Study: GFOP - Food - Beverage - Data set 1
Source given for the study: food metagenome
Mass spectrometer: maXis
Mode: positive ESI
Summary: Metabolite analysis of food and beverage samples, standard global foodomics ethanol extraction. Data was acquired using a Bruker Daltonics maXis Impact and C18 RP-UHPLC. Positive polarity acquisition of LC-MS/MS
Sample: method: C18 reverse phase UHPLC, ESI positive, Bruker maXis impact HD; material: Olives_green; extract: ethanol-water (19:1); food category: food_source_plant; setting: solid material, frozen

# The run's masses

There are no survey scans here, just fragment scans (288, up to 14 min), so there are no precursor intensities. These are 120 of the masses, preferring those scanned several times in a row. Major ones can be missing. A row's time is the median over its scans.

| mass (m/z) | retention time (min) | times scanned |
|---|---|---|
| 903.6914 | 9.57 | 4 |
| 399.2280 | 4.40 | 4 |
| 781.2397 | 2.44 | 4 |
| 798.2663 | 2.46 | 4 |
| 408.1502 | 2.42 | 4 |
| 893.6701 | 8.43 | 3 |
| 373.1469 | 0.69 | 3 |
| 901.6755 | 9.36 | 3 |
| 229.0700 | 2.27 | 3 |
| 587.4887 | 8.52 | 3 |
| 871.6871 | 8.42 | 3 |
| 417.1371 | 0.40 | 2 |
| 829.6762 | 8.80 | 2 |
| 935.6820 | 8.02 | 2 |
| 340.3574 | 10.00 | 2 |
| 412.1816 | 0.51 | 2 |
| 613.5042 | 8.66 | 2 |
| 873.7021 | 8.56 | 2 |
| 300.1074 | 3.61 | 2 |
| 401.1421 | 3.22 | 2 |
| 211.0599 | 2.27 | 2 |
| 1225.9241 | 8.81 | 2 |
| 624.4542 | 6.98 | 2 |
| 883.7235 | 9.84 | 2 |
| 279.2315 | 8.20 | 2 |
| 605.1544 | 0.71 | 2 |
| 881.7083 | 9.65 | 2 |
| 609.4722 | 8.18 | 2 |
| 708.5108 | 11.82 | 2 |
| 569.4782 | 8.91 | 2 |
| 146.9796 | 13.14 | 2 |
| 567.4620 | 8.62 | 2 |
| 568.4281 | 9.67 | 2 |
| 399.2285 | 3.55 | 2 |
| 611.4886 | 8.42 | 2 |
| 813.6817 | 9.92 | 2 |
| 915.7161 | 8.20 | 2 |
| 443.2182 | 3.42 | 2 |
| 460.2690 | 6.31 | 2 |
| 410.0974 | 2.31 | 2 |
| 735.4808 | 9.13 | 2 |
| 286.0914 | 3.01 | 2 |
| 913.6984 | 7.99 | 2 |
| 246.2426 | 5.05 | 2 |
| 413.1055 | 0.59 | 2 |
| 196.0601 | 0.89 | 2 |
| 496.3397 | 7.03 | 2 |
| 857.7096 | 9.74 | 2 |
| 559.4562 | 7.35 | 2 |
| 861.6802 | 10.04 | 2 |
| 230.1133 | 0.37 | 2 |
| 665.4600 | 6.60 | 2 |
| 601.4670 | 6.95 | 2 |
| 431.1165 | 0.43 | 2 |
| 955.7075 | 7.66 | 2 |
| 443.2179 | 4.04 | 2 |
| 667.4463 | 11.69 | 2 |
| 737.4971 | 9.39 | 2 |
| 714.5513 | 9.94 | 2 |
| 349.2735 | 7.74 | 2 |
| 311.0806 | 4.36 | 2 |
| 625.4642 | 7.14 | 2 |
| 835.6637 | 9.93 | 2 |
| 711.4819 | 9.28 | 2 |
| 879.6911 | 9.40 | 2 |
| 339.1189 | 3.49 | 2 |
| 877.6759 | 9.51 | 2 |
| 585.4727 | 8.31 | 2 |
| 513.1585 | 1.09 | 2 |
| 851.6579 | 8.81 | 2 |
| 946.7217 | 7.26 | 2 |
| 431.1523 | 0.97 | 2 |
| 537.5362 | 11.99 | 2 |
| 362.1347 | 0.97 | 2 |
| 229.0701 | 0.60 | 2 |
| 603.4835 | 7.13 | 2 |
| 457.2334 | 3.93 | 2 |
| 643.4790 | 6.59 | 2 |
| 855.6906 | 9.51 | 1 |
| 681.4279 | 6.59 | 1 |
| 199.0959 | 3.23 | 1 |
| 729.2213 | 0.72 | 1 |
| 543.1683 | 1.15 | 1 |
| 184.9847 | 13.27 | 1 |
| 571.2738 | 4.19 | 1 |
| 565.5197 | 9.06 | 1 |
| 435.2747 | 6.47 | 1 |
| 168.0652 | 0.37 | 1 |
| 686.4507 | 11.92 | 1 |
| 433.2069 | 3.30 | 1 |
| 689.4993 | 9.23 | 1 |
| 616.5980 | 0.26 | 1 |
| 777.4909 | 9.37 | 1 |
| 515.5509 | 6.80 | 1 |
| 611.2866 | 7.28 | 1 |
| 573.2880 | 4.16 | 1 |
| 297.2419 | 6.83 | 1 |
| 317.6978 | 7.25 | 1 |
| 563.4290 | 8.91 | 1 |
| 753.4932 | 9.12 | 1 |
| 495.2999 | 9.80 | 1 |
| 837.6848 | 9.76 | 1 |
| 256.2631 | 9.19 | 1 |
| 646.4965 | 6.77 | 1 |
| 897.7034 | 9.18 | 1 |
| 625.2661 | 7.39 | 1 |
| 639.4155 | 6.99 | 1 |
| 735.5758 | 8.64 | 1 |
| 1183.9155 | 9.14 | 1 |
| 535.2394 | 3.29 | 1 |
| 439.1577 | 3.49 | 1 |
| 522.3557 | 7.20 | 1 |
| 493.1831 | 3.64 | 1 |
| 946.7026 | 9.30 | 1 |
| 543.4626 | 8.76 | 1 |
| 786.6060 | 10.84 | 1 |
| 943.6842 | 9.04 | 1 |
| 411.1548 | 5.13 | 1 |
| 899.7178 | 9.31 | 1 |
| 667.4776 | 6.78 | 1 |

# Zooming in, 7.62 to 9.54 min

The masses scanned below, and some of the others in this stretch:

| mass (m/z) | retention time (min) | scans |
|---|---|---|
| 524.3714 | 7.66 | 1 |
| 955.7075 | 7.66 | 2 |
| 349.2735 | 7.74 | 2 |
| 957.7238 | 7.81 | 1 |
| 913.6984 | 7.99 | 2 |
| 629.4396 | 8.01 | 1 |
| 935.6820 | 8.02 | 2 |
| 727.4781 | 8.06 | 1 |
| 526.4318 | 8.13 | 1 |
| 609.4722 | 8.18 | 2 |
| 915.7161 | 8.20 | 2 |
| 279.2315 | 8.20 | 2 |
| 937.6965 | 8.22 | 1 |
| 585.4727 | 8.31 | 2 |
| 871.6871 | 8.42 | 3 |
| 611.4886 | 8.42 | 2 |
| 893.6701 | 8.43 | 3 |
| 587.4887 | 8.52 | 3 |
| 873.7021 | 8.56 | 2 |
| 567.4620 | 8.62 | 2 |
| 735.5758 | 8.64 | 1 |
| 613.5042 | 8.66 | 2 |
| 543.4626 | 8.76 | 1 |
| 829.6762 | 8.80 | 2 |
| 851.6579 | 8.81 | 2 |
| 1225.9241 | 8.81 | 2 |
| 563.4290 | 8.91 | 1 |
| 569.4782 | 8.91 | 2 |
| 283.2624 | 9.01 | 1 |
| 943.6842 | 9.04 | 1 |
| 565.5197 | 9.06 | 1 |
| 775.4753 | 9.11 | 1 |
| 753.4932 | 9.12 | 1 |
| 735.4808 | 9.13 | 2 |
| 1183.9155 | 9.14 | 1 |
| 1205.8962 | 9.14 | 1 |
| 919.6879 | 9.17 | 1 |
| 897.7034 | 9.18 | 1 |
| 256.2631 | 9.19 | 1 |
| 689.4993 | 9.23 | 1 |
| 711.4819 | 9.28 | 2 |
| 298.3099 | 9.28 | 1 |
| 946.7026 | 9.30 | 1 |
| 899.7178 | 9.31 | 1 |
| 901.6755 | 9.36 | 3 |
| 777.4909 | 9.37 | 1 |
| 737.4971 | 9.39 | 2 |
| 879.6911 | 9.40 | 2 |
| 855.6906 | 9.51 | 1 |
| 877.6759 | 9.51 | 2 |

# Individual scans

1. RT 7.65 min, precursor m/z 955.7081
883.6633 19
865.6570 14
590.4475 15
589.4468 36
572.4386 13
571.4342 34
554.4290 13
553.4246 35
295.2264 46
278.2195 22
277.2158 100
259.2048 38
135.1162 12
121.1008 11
Small ions: 135.1162 C10H15+, 121.1008 C9H13+. No confident formula. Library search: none.

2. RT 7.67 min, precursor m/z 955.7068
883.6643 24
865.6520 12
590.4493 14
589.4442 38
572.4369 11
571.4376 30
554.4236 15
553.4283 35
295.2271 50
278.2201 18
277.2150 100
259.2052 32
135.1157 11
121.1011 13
Small ions: 135.1157 C10H15+, 121.1011 C9H13+. No confident formula. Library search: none.

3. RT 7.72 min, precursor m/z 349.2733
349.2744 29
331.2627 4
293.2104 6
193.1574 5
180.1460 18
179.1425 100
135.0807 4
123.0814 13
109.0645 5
Composition C22H37O3+; not identified further. Confidence 1.00.
Annotated peaks:
- 349.2744 precursor
- 331.2627 C22H35O2+ loss of H2O
- 293.2104 C18H29O3+ loss of C4H8
- 193.1574 C13H21O+
- 179.1425 C12H19O+
- 109.0645 C7H9O+

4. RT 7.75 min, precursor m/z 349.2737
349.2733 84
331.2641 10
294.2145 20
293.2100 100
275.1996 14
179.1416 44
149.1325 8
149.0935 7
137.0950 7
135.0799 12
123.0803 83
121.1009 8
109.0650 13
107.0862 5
Composition C22H37O3+; not identified further. Confidence 0.99.
Annotated peaks:
- 349.2733 precursor
- 331.2641 C22H35O2+ loss of H2O
- 293.2100 C18H29O3+ loss of C4H8
- 275.1996 C18H27O2+ loss of C4H10O
- 179.1416 C12H19O+
- 149.1325 C11H17+
- 137.0950 C9H13O+
- 135.0799 C9H11O+
- 123.0803 C8H11O+
- 121.1009 C9H13+
- 109.0650 C7H9O+
- 107.0862 C8H11+

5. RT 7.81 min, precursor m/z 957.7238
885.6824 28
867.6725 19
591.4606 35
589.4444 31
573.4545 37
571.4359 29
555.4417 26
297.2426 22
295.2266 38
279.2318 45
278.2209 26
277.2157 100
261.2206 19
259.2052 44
No confident formula. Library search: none.

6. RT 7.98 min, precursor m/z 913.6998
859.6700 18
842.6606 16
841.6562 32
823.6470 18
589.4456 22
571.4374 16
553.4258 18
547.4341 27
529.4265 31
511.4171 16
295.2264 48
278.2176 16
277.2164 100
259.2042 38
No confident formula. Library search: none.

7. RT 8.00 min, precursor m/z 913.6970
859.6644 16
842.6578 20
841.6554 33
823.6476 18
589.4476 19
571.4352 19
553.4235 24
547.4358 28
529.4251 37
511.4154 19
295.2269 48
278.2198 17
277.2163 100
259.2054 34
Mass differences fit 3 H2O to 859.6644. No confident formula. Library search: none.

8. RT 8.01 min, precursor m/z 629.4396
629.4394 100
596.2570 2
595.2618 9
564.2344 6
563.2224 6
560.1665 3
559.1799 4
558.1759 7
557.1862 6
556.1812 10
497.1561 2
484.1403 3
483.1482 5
Ion formula probably C36H62NaO7+. This scan alone may not settle the call.

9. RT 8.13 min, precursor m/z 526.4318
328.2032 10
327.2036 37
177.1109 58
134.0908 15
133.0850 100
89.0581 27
Ion C27H60NO8+, likely [M+NH4]+ of C27H56O8; structure open. Confidence 0.73. Class: Organooxygen compounds. This scan alone may not settle the call.
Chance of each structure for C27H56O8 [M+NH4]+:
- CCCCCCCCCCCCCOCCOCCOCCOCCOCCOCCOCCO 0.13
- CC(C)CCCCCCCCCCOCCOCCOCCOCCOCCOCCOCCO 0.11
- other 0.76

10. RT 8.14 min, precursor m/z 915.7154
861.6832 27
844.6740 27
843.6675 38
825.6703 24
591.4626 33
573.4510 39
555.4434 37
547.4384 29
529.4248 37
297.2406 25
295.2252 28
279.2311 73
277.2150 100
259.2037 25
Mass differences fit 3 H2O to 861.6832. No confident formula. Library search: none.

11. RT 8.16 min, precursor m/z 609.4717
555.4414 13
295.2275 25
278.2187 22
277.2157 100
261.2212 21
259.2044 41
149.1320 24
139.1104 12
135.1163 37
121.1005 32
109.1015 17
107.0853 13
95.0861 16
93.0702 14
Small ions: 149.1320 C11H17+, 135.1163 C10H15+, 121.1005 C9H13+, 109.1015 C8H13+, 107.0853 C8H11+, 95.0861 C7H11+, 93.0702 C7H9+. No confident formula. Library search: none.

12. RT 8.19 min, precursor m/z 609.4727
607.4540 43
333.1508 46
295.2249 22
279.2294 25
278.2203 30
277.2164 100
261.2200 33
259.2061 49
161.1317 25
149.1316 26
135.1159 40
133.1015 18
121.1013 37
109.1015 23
Small ions: 161.1317 C12H17+, 149.1316 C11H17+, 135.1159 C10H15+, 133.1015 C10H13+, 121.1013 C9H13+, 109.1015 C8H13+. No confident formula. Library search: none.

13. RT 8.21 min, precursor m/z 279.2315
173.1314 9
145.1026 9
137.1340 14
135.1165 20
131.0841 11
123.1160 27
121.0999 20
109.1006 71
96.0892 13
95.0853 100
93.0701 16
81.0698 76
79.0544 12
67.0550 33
Probably FA 18:3, C18H30O2, as [M+H]+. Confidence 0.82.
Annotated peaks:
- 135.1165 C10H15+
- 123.1160 C9H15+
- 121.0999 C9H13+
- 109.1006 C8H13+
- 95.0853 C7H11+
- 93.0701 C7H9+
- 81.0698 C6H9+
- 79.0544 C6H7+
- 67.0550 C5H7+

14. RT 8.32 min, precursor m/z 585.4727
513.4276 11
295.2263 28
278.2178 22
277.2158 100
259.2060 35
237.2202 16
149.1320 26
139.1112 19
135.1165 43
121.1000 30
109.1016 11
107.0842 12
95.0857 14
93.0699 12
Ranked ion formulas (unconfirmed): C34H65O7+ 0.72. If right, neutral C34H64O7, [M+H]+. Assuming C34H65O7+: assigned product ions: 513.4276 C34H57O3+, 295.2263 C18H31O3+, 277.2158 C18H29O2+, 259.2060 C18H27O+, 237.2202 C16H29O+, 149.1320 C11H17+, 139.1112 C9H15O+, 135.1165 C10H15+, 121.1000 C9H13+, 109.1016 C8H13+, 107.0842 C8H11+, 95.0857 C7H11+, 93.0699 C7H9+. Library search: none.

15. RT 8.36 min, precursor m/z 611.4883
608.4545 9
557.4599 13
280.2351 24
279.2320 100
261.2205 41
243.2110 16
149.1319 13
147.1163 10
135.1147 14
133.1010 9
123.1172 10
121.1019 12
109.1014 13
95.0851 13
Small ions: 149.1319 C11H17+, 147.1163 C11H15+, 133.1010 C10H13+, 123.1172 C9H15+, 121.1019 C9H13+, 109.1014 C8H13+, 95.0851 C7H11+. No confident formula. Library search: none.

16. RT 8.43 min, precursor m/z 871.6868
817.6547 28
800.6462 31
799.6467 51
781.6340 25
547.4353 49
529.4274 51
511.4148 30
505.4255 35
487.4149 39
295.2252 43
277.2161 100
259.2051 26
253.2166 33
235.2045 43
Mass differences fit 3 H2O to 817.6547. No confident formula. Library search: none.

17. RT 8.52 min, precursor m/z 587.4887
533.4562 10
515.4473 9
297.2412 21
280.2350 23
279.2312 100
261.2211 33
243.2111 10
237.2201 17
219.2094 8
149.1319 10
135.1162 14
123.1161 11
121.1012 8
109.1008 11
Ion C34H67O7+, likely [M+H]+ of C34H66O7; structure open. Confidence 0.80.
Annotated peaks:
- 533.4562 C34H61O4+ loss of 3 H2O
- 515.4473 C34H59O3+
- 297.2412 C18H33O3+
- 279.2312 C18H31O2+
- 261.2211 C18H29O+
- 243.2111 C18H27+
- 237.2201 C16H29O+
- 219.2094 C16H27+
- 149.1319 C11H17+
- 135.1162 C10H15+
- 123.1161 C9H15+
- 121.1012 C9H13+
- 109.1008 C8H13+

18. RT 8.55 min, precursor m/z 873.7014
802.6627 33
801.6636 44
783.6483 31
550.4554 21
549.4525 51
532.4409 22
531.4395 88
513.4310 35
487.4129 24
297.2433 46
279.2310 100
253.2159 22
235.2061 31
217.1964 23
No confident formula. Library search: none.

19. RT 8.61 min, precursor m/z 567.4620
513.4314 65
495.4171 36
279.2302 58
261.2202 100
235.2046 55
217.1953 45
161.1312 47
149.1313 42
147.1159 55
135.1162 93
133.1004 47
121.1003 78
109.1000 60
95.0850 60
Mass differences fit 3 H2O to 513.4314. Ranked ion formulas (unconfirmed): C34H63O6+ 0.76. If right, neutral C34H62O6, [M+H]+. Assuming C34H63O6+: fragments: 513.4314 C34H57O3+, 495.4171 C34H55O2+, 279.2302 C18H31O2+, 261.2202 C18H29O+, 235.2046 C16H27O+, 217.1953 C16H25+, 161.1312 C12H17+, 149.1313 C11H17+, 147.1159 C11H15+, 135.1162 C10H15+, 133.1004 C10H13+, 121.1003 C9H13+, 109.1000 C8H13+, 95.0850 C7H11+. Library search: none.

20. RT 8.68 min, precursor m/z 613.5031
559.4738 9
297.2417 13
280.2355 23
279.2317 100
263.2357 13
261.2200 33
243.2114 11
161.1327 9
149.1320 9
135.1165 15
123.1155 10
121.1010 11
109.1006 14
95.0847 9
Ranked ion formulas (unconfirmed): C36H69O7+ 0.67. If right, neutral C36H68O7, [M+H]+. Assuming C36H69O7+: assigned product ions: 559.4738 C36H63O4+, 297.2417 C18H33O3+, 279.2317 C18H31O2+, 263.2357 C18H31O+, 261.2200 C18H29O+, 243.2114 C18H27+, 161.1327 C12H17+, 149.1320 C11H17+, 135.1165 C10H15+, 123.1155 C9H15+, 121.1010 C9H13+, 109.1006 C8H13+, 95.0847 C7H11+. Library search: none.

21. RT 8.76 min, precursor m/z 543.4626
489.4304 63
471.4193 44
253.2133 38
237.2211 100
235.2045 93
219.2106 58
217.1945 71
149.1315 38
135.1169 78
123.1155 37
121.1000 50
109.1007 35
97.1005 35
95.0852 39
Ion C32H63O6+, likely [M+H]+ of C32H62O6; structure open. Confidence 0.93.
Annotated peaks:
- 489.4304 C32H57O3+ loss of 3 H2O
- 471.4193 C32H55O2+
- 237.2211 C16H29O+
- 235.2045 C16H27O+
- 219.2106 C16H27+
- 217.1945 C16H25+
- 149.1315 C11H17+
- 135.1169 C10H15+
- 123.1155 C9H15+
- 121.1000 C9H13+
- 109.1007 C8H13+
- 97.1005 C7H13+
- 95.0852 C7H11+

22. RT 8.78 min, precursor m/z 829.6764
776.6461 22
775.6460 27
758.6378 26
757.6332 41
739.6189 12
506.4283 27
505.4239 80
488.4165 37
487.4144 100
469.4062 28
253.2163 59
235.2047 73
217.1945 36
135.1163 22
Mass differences fit 3 H2O to 775.6460. Small ions: 135.1163 C10H15+. No confident formula. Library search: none.

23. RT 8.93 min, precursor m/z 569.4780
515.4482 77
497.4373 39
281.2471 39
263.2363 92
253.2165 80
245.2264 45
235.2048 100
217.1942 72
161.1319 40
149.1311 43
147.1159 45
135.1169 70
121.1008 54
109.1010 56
Ranked ion formulas (unconfirmed): C34H65O6+ 0.79. If right, neutral C34H64O6, [M+H]+. Assuming C34H65O6+: assigned ions: 497.4373 C34H57O2+, 281.2471 C18H33O2+, 263.2363 C18H31O+, 253.2165 C16H29O2+, 245.2264 C18H29+, 235.2048 C16H27O+, 217.1942 C16H25+, 161.1319 C12H17+, 149.1311 C11H17+, 147.1159 C11H15+, 135.1169 C10H15+, 121.1008 C9H13+, 109.1010 C8H13+. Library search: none.

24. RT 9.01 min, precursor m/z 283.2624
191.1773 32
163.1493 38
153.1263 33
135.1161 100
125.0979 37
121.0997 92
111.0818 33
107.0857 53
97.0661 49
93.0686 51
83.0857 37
Tentatively the lipid FA 18:1 (C18H34O2, [M+H]+).

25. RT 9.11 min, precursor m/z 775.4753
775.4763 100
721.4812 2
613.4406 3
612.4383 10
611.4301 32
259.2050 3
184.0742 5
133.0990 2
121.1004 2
Ion formula probably C45H68NaO9+. Confidence 0.67.
Annotated peaks:
- 775.4763 precursor
- 259.2050 C18H27O+
- 121.1004 C9H13+

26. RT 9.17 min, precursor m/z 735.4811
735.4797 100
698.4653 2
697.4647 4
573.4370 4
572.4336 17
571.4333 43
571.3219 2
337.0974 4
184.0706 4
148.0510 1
Ranked ion formulas (unconfirmed): C43H68NaO8+ 0.14. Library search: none.

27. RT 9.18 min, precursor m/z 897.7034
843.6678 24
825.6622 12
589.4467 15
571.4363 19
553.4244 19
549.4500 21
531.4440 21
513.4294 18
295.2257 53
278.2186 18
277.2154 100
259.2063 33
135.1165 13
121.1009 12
Mass differences fit 3 H2O to 843.6678. Small ions: 135.1165 C10H15+, 121.1009 C9H13+. No confident formula. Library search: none.

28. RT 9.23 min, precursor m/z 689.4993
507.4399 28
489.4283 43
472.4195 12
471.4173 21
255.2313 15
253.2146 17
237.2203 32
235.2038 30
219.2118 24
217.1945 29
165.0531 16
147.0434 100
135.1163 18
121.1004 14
Ion C41H69O8+, likely [M+H]+ of C41H68O8; structure open. Confidence 0.77.
Annotated peaks:
- 507.4399 C32H59O4+
- 489.4283 C32H57O3+
- 471.4173 C32H55O2+
- 255.2313 C16H31O2+
- 253.2146 C16H29O2+
- 237.2203 C16H29O+
- 235.2038 C16H27O+
- 217.1945 C16H25+
- 147.0434 C9H7O2+
- 135.1163 C10H15+
- 121.1004 C9H13+

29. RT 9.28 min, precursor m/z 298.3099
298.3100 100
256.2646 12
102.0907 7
Composition C19H40NO+; not identified further. This scan alone may not settle the call.

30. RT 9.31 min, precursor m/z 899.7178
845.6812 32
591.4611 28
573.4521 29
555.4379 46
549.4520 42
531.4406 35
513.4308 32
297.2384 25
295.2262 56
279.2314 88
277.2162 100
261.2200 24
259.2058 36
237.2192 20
Mass differences fit 3 H2O to 845.6812. No confident formula. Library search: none.

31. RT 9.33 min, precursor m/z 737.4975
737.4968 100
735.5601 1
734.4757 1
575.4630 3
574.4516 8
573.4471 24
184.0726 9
Ranked ion formulas (unconfirmed): C38H74O11P+ 0.09. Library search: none.

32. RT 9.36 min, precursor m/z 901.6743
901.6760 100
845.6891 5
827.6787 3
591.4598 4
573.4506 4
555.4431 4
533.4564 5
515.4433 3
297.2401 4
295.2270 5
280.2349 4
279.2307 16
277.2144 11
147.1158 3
Small ions: 147.1158 C11H15+. No confident formula. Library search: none.

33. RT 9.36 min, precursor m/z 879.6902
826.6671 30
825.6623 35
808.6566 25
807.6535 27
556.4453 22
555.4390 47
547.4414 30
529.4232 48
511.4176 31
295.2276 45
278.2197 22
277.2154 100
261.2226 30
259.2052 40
No confident formula. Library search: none.

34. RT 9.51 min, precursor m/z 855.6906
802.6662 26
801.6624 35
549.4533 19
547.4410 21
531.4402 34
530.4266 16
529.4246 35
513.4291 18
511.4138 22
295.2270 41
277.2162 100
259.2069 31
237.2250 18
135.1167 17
Ion formula probably C50H95O10+. This ion alone may not settle the call. Confidence 0.52.
Annotated peaks:
- 802.6662 C50H90O7+•
- 801.6624 C50H89O7+ loss of 3 H2O
- 549.4533 C34H61O5+
- 295.2270 C18H31O3+
- 277.2162 C18H29O2+
- 135.1167 C10H15+

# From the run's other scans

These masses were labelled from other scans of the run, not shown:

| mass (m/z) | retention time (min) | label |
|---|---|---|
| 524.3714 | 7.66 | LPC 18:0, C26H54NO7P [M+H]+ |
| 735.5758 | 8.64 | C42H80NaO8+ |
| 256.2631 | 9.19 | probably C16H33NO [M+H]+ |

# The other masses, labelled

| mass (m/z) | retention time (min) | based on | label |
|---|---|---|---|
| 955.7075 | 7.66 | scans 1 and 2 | no label |
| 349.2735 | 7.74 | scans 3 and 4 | C22H37O3+ |
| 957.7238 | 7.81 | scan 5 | no label |
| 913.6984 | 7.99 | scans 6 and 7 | no label |
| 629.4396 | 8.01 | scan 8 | tentatively C36H62NaO7+ |
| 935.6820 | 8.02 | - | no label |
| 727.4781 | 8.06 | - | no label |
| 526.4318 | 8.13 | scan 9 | probably C27H56O8 [M+NH4]+ |
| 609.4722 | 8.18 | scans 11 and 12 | no label |
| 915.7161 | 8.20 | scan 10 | no label |
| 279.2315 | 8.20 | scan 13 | likely FA 18:3, C18H30O2 [M+H]+ |
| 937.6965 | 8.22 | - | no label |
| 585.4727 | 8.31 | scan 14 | no label |
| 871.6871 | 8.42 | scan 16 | no label |
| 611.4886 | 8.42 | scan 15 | no label |
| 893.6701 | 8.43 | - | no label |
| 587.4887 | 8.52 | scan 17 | probably C34H66O7 [M+H]+ |
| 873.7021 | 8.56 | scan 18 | no label |
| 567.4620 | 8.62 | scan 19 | no label |
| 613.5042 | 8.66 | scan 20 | no label |
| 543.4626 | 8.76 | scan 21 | probably C32H62O6 [M+H]+ |
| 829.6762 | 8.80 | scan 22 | no label |
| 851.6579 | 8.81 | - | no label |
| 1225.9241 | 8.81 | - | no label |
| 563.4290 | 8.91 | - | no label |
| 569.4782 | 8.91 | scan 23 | no label |
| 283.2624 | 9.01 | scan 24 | tentatively FA 18:1, C18H34O2 [M+H]+ |
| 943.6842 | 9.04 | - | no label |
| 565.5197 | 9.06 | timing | probably [2M+H]+ of the molecule that gives 283.2624 (tentatively FA 18:1) |
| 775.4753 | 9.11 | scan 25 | tentatively C45H68NaO9+ |
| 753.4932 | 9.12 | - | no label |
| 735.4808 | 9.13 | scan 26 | no label |
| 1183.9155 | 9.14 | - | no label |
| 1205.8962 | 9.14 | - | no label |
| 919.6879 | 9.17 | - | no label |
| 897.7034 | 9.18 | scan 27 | no label |
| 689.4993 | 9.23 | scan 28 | probably C41H68O8 [M+H]+ |
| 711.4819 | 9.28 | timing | probably [M+Na]+ of the molecule that gives 689.4993 (C41H68O8) |
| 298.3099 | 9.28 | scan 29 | probably C19H40NO+ |
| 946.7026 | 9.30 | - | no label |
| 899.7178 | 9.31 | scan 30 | no label |
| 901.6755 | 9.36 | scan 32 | no label |
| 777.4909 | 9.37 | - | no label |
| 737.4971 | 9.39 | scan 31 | no label |
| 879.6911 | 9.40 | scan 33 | no label |
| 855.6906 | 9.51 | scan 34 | tentatively C50H95O10+ |
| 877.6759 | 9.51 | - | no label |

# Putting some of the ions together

- At 9.01 min, 2 masses probably come from one molecule, tentatively FA 18:1 (C18H34O2): 283.2624 [M+H]+ and 565.5197 [2M+H]+.
- At 9.23 min, 2 masses probably come from one molecule, C41H68O8: 689.4993 [M+H]+ and 711.4819 [M+Na]+.